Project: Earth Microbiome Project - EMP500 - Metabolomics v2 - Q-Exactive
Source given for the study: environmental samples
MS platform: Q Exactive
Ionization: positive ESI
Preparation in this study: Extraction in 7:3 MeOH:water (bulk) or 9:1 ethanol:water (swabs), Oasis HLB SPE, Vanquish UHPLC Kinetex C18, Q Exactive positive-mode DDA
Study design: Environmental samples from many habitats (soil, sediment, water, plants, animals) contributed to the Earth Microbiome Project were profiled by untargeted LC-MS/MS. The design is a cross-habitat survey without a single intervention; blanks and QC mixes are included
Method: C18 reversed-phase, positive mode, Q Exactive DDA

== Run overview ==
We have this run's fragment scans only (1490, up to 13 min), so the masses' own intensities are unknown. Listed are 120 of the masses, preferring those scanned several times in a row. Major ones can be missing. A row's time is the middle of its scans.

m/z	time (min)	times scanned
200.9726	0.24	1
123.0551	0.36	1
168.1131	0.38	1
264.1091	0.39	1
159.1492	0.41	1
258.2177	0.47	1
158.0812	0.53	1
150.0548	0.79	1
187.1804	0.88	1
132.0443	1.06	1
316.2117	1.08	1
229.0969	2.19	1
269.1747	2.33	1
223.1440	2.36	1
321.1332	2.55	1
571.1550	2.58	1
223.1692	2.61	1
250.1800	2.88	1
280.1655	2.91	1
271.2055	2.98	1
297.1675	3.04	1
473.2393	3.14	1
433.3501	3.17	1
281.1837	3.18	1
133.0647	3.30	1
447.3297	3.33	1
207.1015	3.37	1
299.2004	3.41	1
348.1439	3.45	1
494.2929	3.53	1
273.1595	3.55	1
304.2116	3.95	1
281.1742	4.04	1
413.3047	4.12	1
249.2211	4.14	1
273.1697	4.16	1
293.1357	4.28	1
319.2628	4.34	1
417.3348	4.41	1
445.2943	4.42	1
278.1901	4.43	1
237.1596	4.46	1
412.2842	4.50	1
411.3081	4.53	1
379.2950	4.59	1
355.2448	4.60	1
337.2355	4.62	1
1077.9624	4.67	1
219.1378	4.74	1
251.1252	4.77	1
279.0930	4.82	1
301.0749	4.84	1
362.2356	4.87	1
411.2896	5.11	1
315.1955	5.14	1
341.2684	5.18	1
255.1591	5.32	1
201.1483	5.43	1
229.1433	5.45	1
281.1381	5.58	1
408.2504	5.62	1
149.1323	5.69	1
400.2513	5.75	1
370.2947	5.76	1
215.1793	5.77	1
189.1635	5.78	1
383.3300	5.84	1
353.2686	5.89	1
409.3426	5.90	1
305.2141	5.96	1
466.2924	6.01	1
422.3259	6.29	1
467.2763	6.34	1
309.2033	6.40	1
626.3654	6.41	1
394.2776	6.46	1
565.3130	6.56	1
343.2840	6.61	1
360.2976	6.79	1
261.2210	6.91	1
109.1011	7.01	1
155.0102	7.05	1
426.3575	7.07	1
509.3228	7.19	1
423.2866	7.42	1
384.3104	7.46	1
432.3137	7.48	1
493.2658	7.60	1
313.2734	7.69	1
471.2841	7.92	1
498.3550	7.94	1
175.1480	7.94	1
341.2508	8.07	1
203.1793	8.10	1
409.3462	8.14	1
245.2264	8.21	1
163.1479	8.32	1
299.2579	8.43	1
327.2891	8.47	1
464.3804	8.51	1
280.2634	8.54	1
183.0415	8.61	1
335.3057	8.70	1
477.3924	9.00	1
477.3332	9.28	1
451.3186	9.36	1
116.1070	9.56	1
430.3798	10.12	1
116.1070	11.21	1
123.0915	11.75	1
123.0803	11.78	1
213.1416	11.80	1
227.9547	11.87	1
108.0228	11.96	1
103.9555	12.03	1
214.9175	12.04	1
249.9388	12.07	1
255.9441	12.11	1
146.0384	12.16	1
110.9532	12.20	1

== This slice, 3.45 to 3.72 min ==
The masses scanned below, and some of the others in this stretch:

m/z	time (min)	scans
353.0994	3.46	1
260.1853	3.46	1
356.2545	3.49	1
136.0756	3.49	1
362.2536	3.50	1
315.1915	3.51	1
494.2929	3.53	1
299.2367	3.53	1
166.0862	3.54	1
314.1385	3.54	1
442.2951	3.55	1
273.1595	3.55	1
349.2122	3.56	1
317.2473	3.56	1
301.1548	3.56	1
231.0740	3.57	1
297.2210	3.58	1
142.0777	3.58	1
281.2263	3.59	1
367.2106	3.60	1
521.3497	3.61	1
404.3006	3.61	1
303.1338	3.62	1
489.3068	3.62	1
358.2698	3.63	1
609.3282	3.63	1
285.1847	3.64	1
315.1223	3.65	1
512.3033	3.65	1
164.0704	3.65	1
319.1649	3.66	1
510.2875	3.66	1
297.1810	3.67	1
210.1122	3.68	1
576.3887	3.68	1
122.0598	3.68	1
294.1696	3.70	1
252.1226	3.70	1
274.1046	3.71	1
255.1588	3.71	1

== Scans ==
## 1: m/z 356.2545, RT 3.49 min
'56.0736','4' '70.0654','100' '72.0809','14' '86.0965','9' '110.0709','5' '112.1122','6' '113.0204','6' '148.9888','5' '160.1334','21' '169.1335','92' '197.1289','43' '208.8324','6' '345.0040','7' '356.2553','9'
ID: C18H34N3O4+; most likely C18H33N3O4 as [M+H]+. No structure assigned.
Annotated peaks:
70.0654 = C4H8N+
72.0809 = C4H10N+
86.0965 = C5H12N+
110.0709 = C5H8N3+
112.1122 = C7H14N+
160.1334 = C8H18NO2+
169.1335 = C9H17N2O+
197.1289 = C10H17N2O2+
356.2553 = precursor
Chance of each structure for C18H33N3O4 [M+H]+:
7% CCOC(=O)C(CC(C)C)NC(=O)C(NC(=O)C1CCCN1)C(C)C (in silico)
5% CCOC(=O)C(NC(=O)C(NC(=O)C1CCCN1)C(C)C)C(C)CC (in silico)
88% not listed

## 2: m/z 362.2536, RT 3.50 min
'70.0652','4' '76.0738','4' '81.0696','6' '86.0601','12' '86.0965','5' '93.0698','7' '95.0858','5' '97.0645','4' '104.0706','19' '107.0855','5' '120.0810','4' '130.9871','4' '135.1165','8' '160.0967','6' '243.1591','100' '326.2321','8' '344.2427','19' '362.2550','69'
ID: Ion formula probably C18H36NO6+.
Annotated peaks:
70.0652 = C4H8N+
81.0696 = C6H9+
86.0601 = C4H8NO+
86.0965 = C5H12N+
93.0698 = C7H9+
95.0858 = C7H11+
97.0645 = C6H9O+
104.0706 = C4H10NO2+
107.0855 = C8H11+
120.0810 = C8H10N+
135.1165 = C10H15+
160.0967 = C7H14NO3+
243.1591 = C13H23O4+
326.2321 = C18H32NO4+ (2 H2O lost)
344.2427 = C18H34NO5+ (H2O lost)
362.2550 = precursor

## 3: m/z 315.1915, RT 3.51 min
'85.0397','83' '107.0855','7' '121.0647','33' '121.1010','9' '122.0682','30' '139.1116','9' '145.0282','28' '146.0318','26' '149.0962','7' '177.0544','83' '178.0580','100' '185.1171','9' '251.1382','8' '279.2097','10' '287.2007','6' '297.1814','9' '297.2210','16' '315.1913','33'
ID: Ion formula probably C18H28NaO3+. Another ion of the same compound would help confirm this. Some main peaks are unassigned, so the spectrum may be mixed.

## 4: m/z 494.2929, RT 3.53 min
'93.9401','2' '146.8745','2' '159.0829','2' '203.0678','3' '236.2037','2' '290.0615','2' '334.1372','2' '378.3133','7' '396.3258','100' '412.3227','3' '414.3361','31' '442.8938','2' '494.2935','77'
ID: C27H44NO5S+; most likely C27H43NO5S as [M+H]+. No structure assigned.
Annotated peaks:
396.3258 = C27H42NO+ (H2O4S lost)
414.3361 = C27H44NO2+ (SO3 lost)
494.2935 = precursor

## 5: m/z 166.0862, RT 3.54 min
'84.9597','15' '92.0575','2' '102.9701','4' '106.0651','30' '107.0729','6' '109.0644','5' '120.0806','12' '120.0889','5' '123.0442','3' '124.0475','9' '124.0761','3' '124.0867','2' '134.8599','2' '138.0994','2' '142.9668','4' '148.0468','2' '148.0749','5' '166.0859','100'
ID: C9H12NO2+; most likely C9H11NO2 as [M+H]+. No structure assigned.
Annotated peaks:
106.0651 = C7H8N+ (C2H4O2 lost)
107.0729 = C7H9N+•
109.0644 = C7H9O+ (C2H3NO lost)
120.0806 = C8H10N+ (CH2O2 lost)
123.0442 = C7H7O2+ (C2H5N lost)
124.0761 = C7H10NO+ (C2H2O lost)
148.0749 = C9H10NO+ (H2O lost)
166.0859 = precursor
Chance of each structure for C9H11NO2 [M+H]+:
42% 3-(4-Aminophenyl)propionic acid, Nc1ccc(CCC(=O)O)cc1
3% 3-(3-aminophenyl)propanoic acid, Nc1cccc(CCC(=O)O)c1
55% not listed

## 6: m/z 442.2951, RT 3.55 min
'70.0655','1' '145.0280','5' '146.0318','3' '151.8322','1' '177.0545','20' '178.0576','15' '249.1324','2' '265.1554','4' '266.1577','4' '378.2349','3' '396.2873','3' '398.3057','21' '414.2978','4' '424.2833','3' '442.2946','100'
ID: Ion formula C27H40NO4+; adduct and structure open. This scan alone may not settle the call.
Annotated peaks:
70.0655 = C4H8N+
145.0280 = C9H5O2+
177.0545 = C10H9O3+
398.3057 = C26H40NO2+ (CO2 lost)
424.2833 = C27H38NO3+ (H2O lost)
442.2946 = precursor
Chance of each structure for C27H39NO4 [M+H]+:
18% CC(C)CCC1CC(C23CC4C(C)CCC4C4(C=O)CC2C=C(C(C)C)C43C(=O)O)=NO1
15% CC(C)C1=CC2CC3(C=O)C4CCC(C)C4CC2(C2=NOC(CC(C)(C)C)C2)C13C(=O)O
7% CC(C)C1=CC2CC3(C=O)C4CCC(C)C4CC2(C2CCC(CN4CCC4)O2)C13C(=O)O
60% not listed

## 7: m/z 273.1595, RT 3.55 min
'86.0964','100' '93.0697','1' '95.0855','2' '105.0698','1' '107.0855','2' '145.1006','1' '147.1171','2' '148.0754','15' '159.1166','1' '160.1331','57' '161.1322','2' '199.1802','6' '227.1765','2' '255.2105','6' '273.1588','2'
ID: C16H21N2O2+; most likely C16H20N2O2 as [M+H]+. No structure assigned. Class: Carboxylic acids and derivatives. This scan alone may not settle the call.
Annotated peaks:
86.0964 = C5H12N+
148.0754 = C9H10NO+
273.1588 = precursor

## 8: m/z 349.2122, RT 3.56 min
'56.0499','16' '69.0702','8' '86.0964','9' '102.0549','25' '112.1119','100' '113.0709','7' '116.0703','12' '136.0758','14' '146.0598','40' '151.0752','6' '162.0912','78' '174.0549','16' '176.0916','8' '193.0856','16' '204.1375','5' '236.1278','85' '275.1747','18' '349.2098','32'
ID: Ranked ion formulas (unconfirmed): C19H29N2O4+ 0.74. The first would be C19H28N2O4 as [M+H]+. Under C19H29N2O4+: peaks explained: 275.1747 C16H23N2O2+, 236.1278 C13H18NO3+, 204.1375 C13H18NO+, 193.0856 C11H13O3+, 176.0916 C7H14NO4+, 174.0549 C10H8NO2+, 162.0912 C10H12NO+, 151.0752 C9H11O2+, 146.0598 C9H8NO+, 136.0758 C8H10NO+, 116.0703 C5H10NO2+, 113.0709 C5H9N2O+, 112.1119 C7H14N+, 102.0549 C4H8NO2+, 86.0964 C5H12N+, 69.0702 C5H9+, 56.0499 C3H6N+.

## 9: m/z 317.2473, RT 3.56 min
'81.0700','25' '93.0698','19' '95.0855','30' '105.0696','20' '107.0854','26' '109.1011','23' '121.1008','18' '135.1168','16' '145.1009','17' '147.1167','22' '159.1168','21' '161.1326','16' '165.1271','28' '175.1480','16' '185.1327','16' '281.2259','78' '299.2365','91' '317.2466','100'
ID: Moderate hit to pregnenolone, CC(=O)C1CCC2C3CC=C4CC(O)CCC4(C)C3CCC12C; C21H32O2 as [M+H]+. The formula is firmer than the structure. Class: Lipids and lipid-like molecules > Steroids and steroid derivatives.
Annotated peaks:
81.0700 = C6H9+
93.0698 = C7H9+
95.0855 = C7H11+
105.0696 = C8H9+
107.0854 = C8H11+
109.1011 = C8H13+
135.1168 = C10H15+
145.1009 = C11H13+
147.1167 = C11H15+
159.1168 = C12H15+
161.1326 = C12H17+
175.1480 = C13H19+
185.1327 = C14H17+
281.2259 = C21H29+ (2 H2O lost)
299.2365 = C21H31O+ (H2O lost)
317.2466 = precursor

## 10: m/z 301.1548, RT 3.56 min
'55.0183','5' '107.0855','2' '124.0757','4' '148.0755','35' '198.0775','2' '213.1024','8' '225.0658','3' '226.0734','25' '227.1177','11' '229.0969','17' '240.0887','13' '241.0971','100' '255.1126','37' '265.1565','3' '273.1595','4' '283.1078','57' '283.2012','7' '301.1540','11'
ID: Ion formula probably C17H21N2O3+.
Annotated peaks:
55.0183 = C3H3O+
124.0757 = C7H10NO+
148.0755 = C9H10NO+
213.1024 = C13H13N2O+ (C4H8O2 lost)
226.0734 = C13H10N2O2+•
227.1177 = C14H15N2O+ (C3H6O2 lost)
229.0969 = C13H13N2O2+ (C4H8O lost)
240.0887 = C14H12N2O2+•
241.0971 = C14H13N2O2+ (C3H8O lost)
255.1126 = C15H15N2O2+ (C2H6O lost)
273.1595 = C16H21N2O2+ (CO lost)
301.1540 = precursor

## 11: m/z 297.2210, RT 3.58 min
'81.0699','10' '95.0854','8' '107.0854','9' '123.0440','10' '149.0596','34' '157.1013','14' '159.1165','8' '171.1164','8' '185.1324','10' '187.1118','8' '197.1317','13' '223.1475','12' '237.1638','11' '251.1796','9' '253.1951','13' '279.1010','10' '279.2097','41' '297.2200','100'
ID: Losses from the precursor: H2O to 279.2097, C2H6O to 251.1796. Low-mass fragments fit 171.1164 C13H15+, 159.1165 C12H15+, 157.1013 C12H13+, 107.0854 C8H11+, 95.0854 C7H11+, 81.0699 C6H9+.

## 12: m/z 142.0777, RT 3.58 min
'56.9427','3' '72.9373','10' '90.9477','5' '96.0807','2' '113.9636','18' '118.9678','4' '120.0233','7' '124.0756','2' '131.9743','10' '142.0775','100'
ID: Likely inorganic or metal-containing ion.

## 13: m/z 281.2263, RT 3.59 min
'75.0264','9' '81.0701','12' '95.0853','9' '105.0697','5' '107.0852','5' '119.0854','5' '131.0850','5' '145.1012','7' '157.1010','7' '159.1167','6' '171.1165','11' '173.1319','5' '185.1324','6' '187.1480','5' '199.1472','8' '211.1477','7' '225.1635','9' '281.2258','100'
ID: Appears at about the same time as scan 9, and together they fit one molecule, C21H32O2, as [M+H]+ there and [M+H-2H2O]+ here. That would make the ion C21H29+.
Annotated peaks:
81.0701 = C6H9+
95.0853 = C7H11+
105.0697 = C8H9+
107.0852 = C8H11+
119.0854 = C9H11+
131.0850 = C10H11+
145.1012 = C11H13+
157.1010 = C12H13+
159.1167 = C12H15+
171.1165 = C13H15+
173.1319 = C13H17+
185.1324 = C14H17+ (C7H12 lost)
187.1480 = C14H19+ (C7H10 lost)
199.1472 = C15H19+ (C6H10 lost)
211.1477 = C16H19+ (C5H10 lost)
225.1635 = C17H21+ (C4H8 lost)
281.2258 = precursor

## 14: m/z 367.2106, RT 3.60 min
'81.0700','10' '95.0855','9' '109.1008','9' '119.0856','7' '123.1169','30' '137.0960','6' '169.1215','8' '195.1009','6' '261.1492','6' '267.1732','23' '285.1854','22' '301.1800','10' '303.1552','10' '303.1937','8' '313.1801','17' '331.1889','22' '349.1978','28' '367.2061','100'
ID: Losses from the precursor: 2 H2O to 331.1889, 3 H2O to 313.1801, CH2O2 + H2O to 303.1937. Low-mass fragments fit 137.0960 C9H13O+, 123.1169 C9H15+, 119.0856 C9H11+, 109.1008 C8H13+, 95.0855 C7H11+, 81.0700 C6H9+.

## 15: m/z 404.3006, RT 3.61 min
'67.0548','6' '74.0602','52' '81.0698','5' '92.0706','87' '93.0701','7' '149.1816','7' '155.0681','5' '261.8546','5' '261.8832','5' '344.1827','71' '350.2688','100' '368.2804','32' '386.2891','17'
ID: Ion formula probably C21H42NO6+. Class: Fatty Acyls.
Annotated peaks:
67.0548 = C5H7+
74.0602 = C3H8NO+
81.0698 = C6H9+
92.0706 = C3H10NO2+
93.0701 = C7H9+
350.2688 = C21H36NO3+ (3 H2O lost)
368.2804 = C21H38NO4+ (2 H2O lost)
386.2891 = C21H40NO5+ (H2O lost)
Chance of each structure for C21H41NO6 [M+H]+:
13% Mycestericin B, CCCCCCC(O)CCCCCCC=CCC(O)C(O)C(N)(CO)C(=O)O
12% CCCCCCC(=O)CCCCCCCCCC(O)C(O)C(N)(CO)C(=O)O
75% not listed

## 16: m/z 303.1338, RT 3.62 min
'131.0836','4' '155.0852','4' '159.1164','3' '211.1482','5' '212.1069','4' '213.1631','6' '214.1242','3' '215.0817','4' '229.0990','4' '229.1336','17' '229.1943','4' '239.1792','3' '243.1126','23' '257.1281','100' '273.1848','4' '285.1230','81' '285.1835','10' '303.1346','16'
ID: C16H19N2O4+; most likely C16H18N2O4 as [M+H]+. No structure assigned.
Annotated peaks:
155.0852 = C12H11+
212.1069 = C14H14NO+ (C2H5NO3 lost)
215.0817 = C12H11N2O2+ (C4H8O2 lost)
229.1336 = C14H17N2O+ (C2H2O3 lost)
243.1126 = C14H15N2O2+ (C2H4O2 lost)
257.1281 = C15H17N2O2+ (CH2O2 lost)
285.1230 = C16H17N2O3+ (H2O lost)
303.1346 = precursor

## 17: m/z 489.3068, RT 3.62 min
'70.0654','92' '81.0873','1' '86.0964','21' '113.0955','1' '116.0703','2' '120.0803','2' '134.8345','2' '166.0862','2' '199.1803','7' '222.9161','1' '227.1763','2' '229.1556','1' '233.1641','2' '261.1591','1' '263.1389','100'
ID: Ion formula C26H41N4O5+; adduct and structure open. Class: Polypeptides.
Annotated peaks:
70.0654 = C4H8N+
86.0964 = C5H12N+
199.1803 = C11H23N2O+
263.1389 = C14H19N2O3+

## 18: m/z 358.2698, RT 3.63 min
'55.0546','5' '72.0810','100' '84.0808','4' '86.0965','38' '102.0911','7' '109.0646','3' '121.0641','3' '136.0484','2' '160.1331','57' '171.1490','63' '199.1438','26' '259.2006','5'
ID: C18H36N3O4+; most likely C18H35N3O4 as [M+H]+. No structure assigned. Class: Polypeptides.
Annotated peaks:
55.0546 = C4H7+
72.0810 = C4H10N+
84.0808 = C5H10N+
86.0965 = C5H12N+
102.0911 = C5H12NO+
160.1331 = C8H18NO2+
171.1490 = C9H19N2O+
199.1438 = C10H19N2O2+
259.2006 = C13H27N2O3+ (C5H9NO lost)
Chance of each structure for C18H35N3O4 [M+H]+:
18% CCOC(=O)C(CC(C)C)NC(=O)C(NC(=O)C(N)C(C)C)C(C)C (in silico)
4% CCOC(=O)C(NC(=O)C(NC(=O)C(N)C(C)C)C(C)C)C(C)CC (in silico)
78% not listed

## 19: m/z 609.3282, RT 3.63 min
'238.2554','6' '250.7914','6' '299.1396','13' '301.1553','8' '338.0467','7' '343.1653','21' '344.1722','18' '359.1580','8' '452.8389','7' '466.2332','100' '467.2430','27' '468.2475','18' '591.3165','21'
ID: C33H45N4O7+; most likely C33H44N4O7 as [M+H]+. No structure assigned. Class: Tetrapyrroles and derivatives.
Annotated peaks:
299.1396 = C17H19N2O3+
301.1553 = C17H21N2O3+
343.1653 = C19H23N2O4+
344.1722 = C19H24N2O4+•
466.2332 = C26H32N3O5+
467.2430 = C28H35O6+
591.3165 = C33H43N4O6+ (H2O lost)

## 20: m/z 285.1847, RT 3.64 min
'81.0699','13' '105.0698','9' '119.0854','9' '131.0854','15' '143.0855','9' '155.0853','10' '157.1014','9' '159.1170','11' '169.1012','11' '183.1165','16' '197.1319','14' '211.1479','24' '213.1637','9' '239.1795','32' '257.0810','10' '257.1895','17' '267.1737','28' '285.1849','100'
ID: Losses from the precursor: H2O to 267.1737, CO to 257.1895, CH2O2 to 239.1795. Low-mass fragments fit 169.1012 C13H13+, 159.1170 C12H15+, 157.1014 C12H13+, 155.0853 C12H11+, 143.0855 C11H11+, 131.0854 C10H11+, 119.0854 C9H11+, 105.0698 C8H9+, 81.0699 C6H9+.

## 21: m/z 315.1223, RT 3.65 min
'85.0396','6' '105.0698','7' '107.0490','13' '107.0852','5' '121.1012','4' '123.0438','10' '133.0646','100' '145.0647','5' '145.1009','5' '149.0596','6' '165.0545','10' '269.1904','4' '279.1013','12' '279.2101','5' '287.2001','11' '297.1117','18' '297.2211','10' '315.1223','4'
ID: Ion formula C18H19O5+; adduct and structure open.
Annotated peaks:
105.0698 = C8H9+
107.0490 = C7H7O+
107.0852 = C8H11+
123.0438 = C7H7O2+
133.0646 = C9H9O+
145.0647 = C10H9O+
145.1009 = C11H13+
149.0596 = C9H9O2+
165.0545 = C9H9O3+
279.1013 = C18H15O3+ (2 H2O lost)
297.1117 = C18H17O4+ (H2O lost)
315.1223 = precursor

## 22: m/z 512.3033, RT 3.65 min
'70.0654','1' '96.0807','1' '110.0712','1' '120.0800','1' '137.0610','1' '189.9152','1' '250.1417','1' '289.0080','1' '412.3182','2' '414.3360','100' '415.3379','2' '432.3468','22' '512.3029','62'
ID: C27H46NO6S+; most likely C27H45NO6S as [M+H]+. No structure assigned. Class: Steroids and steroid derivatives.
Annotated peaks:
414.3360 = C27H44NO2+ (H2O4S lost)
432.3468 = C27H46NO3+ (SO3 lost)
512.3029 = precursor

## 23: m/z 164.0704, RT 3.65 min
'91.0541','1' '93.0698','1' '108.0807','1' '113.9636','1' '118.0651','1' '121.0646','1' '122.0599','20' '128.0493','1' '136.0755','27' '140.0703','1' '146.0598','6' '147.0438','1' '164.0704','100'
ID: Ion formula C9H10NO2+; adduct and structure open.
Annotated peaks:
122.0599 = C7H8NO+ (C2H2O lost)
128.0493 = C9H6N+ (2 H2O lost)
136.0755 = C8H10NO+ (CO lost)
146.0598 = C9H8NO+ (H2O lost)
164.0704 = precursor

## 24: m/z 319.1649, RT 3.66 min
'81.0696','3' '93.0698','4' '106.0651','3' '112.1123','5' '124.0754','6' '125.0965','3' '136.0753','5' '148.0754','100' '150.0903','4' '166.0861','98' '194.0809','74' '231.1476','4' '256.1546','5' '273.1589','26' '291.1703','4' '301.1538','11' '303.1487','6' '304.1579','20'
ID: C17H23N2O4+; most likely C17H22N2O4 as [M+H]+. No structure assigned.
Annotated peaks:
112.1123 = C7H14N+
124.0754 = C7H10NO+
136.0753 = C8H10NO+
148.0754 = C9H10NO+
166.0861 = C9H12NO2+
194.0809 = C10H12NO3+
273.1589 = C16H21N2O2+ (CH2O2 lost)
291.1703 = C16H23N2O3+ (CO lost)
301.1538 = C17H21N2O3+ (H2O lost)

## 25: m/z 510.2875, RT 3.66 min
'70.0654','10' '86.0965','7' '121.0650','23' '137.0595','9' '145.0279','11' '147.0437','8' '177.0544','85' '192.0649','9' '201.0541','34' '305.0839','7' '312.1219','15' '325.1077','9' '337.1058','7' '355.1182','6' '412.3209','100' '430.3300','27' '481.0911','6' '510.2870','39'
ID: Ion formula probably C27H44NO6S+. Class: Steroids and steroid derivatives. This scan alone may not settle the call.
Annotated peaks:
70.0654 = C4H8N+
86.0965 = C5H12N+
121.0650 = C8H9O+
137.0595 = C8H9O2+
145.0279 = C9H5O2+
147.0437 = C9H7O2+
177.0544 = C10H9O3+
192.0649 = C10H10NO3+
201.0541 = C12H9O3+
412.3209 = C27H42NO2+ (H2O4S lost)
430.3300 = C27H44NO3+ (SO3 lost)
510.2870 = precursor

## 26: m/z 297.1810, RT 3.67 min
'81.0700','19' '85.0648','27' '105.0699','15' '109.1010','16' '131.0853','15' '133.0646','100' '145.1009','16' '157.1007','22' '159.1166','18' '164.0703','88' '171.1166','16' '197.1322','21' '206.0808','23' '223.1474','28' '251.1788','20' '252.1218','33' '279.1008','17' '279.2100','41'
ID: Ion formula probably C15H25N2O4+. This spectrum alone may not be enough to confirm it.
Annotated peaks:
81.0700 = C6H9+
85.0648 = C5H9O+
105.0699 = C8H9+
109.1010 = C8H13+
131.0853 = C10H11+
133.0646 = C9H9O+
145.1009 = C11H13+
157.1007 = C12H13+
159.1166 = C12H15+
164.0703 = C9H10NO2+
171.1166 = C13H15+

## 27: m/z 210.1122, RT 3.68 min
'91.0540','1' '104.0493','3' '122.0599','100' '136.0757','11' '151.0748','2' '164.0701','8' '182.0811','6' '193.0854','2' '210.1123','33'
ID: Ion formula C11H16NO3+; adduct and structure open.
Annotated peaks:
122.0599 = C7H8NO+ (C4H8O2 lost)
136.0757 = C8H10NO+ (C3H6O2 lost)
164.0701 = C9H10NO2+ (C2H6O lost)
182.0811 = C9H12NO3+ (C2H4 lost)
210.1123 = precursor

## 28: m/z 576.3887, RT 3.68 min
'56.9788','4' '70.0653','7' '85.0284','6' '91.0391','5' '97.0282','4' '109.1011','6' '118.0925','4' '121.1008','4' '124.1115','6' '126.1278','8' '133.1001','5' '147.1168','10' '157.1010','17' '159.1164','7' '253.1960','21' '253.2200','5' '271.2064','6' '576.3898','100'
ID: Ion formula C33H54NO7+; adduct and structure open. Class: Steroids and steroid derivatives.
Annotated peaks:
70.0653 = C4H8N+
85.0284 = C4H5O2+
91.0391 = C3H7O3+
97.0282 = C5H5O2+
109.1011 = C8H13+
124.1115 = C8H14N+
126.1278 = C8H16N+
133.1001 = C10H13+
147.1168 = C11H15+
157.1010 = C12H13+
159.1164 = C12H15+
271.2064 = C19H27O+
576.3898 = precursor

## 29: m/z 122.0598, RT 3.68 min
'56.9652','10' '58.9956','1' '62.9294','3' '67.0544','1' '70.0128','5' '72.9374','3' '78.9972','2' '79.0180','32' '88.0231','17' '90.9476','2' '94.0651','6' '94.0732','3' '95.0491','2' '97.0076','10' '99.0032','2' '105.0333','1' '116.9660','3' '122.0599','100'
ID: Ion formula probably C7H8NO+.

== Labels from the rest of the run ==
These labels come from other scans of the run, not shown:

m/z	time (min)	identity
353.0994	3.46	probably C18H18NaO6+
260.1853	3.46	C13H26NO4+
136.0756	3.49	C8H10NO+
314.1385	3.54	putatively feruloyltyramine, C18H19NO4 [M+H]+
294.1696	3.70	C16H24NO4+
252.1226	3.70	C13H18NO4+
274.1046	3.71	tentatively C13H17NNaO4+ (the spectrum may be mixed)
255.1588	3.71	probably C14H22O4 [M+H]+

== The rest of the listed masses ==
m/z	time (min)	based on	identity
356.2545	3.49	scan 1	probably C18H33N3O4 [M+H]+
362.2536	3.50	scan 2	tentatively C18H36NO6+
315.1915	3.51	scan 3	tentatively C18H28NaO3+ (the spectrum may be mixed)
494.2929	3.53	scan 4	probably C27H43NO5S [M+H]+
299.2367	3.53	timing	probably [M+H-H2O]+ of the molecule that gives 317.2473 (tentatively pregnenolone or an isomer)
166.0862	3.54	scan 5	probably C9H11NO2 [M+H]+
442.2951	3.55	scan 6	probably C27H40NO4+
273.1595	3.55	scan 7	probably C16H20N2O2 [M+H]+
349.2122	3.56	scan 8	unlabelled
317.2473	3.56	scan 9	tentatively pregnenolone or an isomer, C21H32O2 [M+H]+
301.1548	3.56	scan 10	tentatively C17H21N2O3+
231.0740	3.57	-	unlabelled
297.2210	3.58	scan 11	unlabelled
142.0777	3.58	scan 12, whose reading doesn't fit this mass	unlabelled
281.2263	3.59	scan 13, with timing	probably [M+H-2H2O]+ of the molecule that gives 317.2473 (tentatively pregnenolone or an isomer)
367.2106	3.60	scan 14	unlabelled
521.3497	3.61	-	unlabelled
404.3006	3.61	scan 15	tentatively C21H42NO6+
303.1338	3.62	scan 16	probably C16H18N2O4 [M+H]+
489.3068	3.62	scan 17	C26H41N4O5+
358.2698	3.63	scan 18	probably C18H35N3O4 [M+H]+
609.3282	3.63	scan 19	probably C33H44N4O7 [M+H]+
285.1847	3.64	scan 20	unlabelled
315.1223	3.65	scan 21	C18H19O5+
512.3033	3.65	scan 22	probably C27H45NO6S [M+H]+
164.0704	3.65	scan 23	C9H10NO2+
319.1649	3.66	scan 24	probably C17H22N2O4 [M+H]+
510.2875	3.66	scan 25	tentatively C27H44NO6S+
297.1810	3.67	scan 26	tentatively C15H25N2O4+
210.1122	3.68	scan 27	C11H16NO3+
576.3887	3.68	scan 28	C33H54NO7+
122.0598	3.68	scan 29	tentatively C7H8NO+

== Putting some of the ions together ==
- At 3.56 min, 3 masses probably come from one molecule, tentatively pregnenolone or an isomer (C21H32O2): 317.2473 [M+H]+, 299.2367 [M+H-H2O]+ and 281.2263 [M+H-2H2O]+.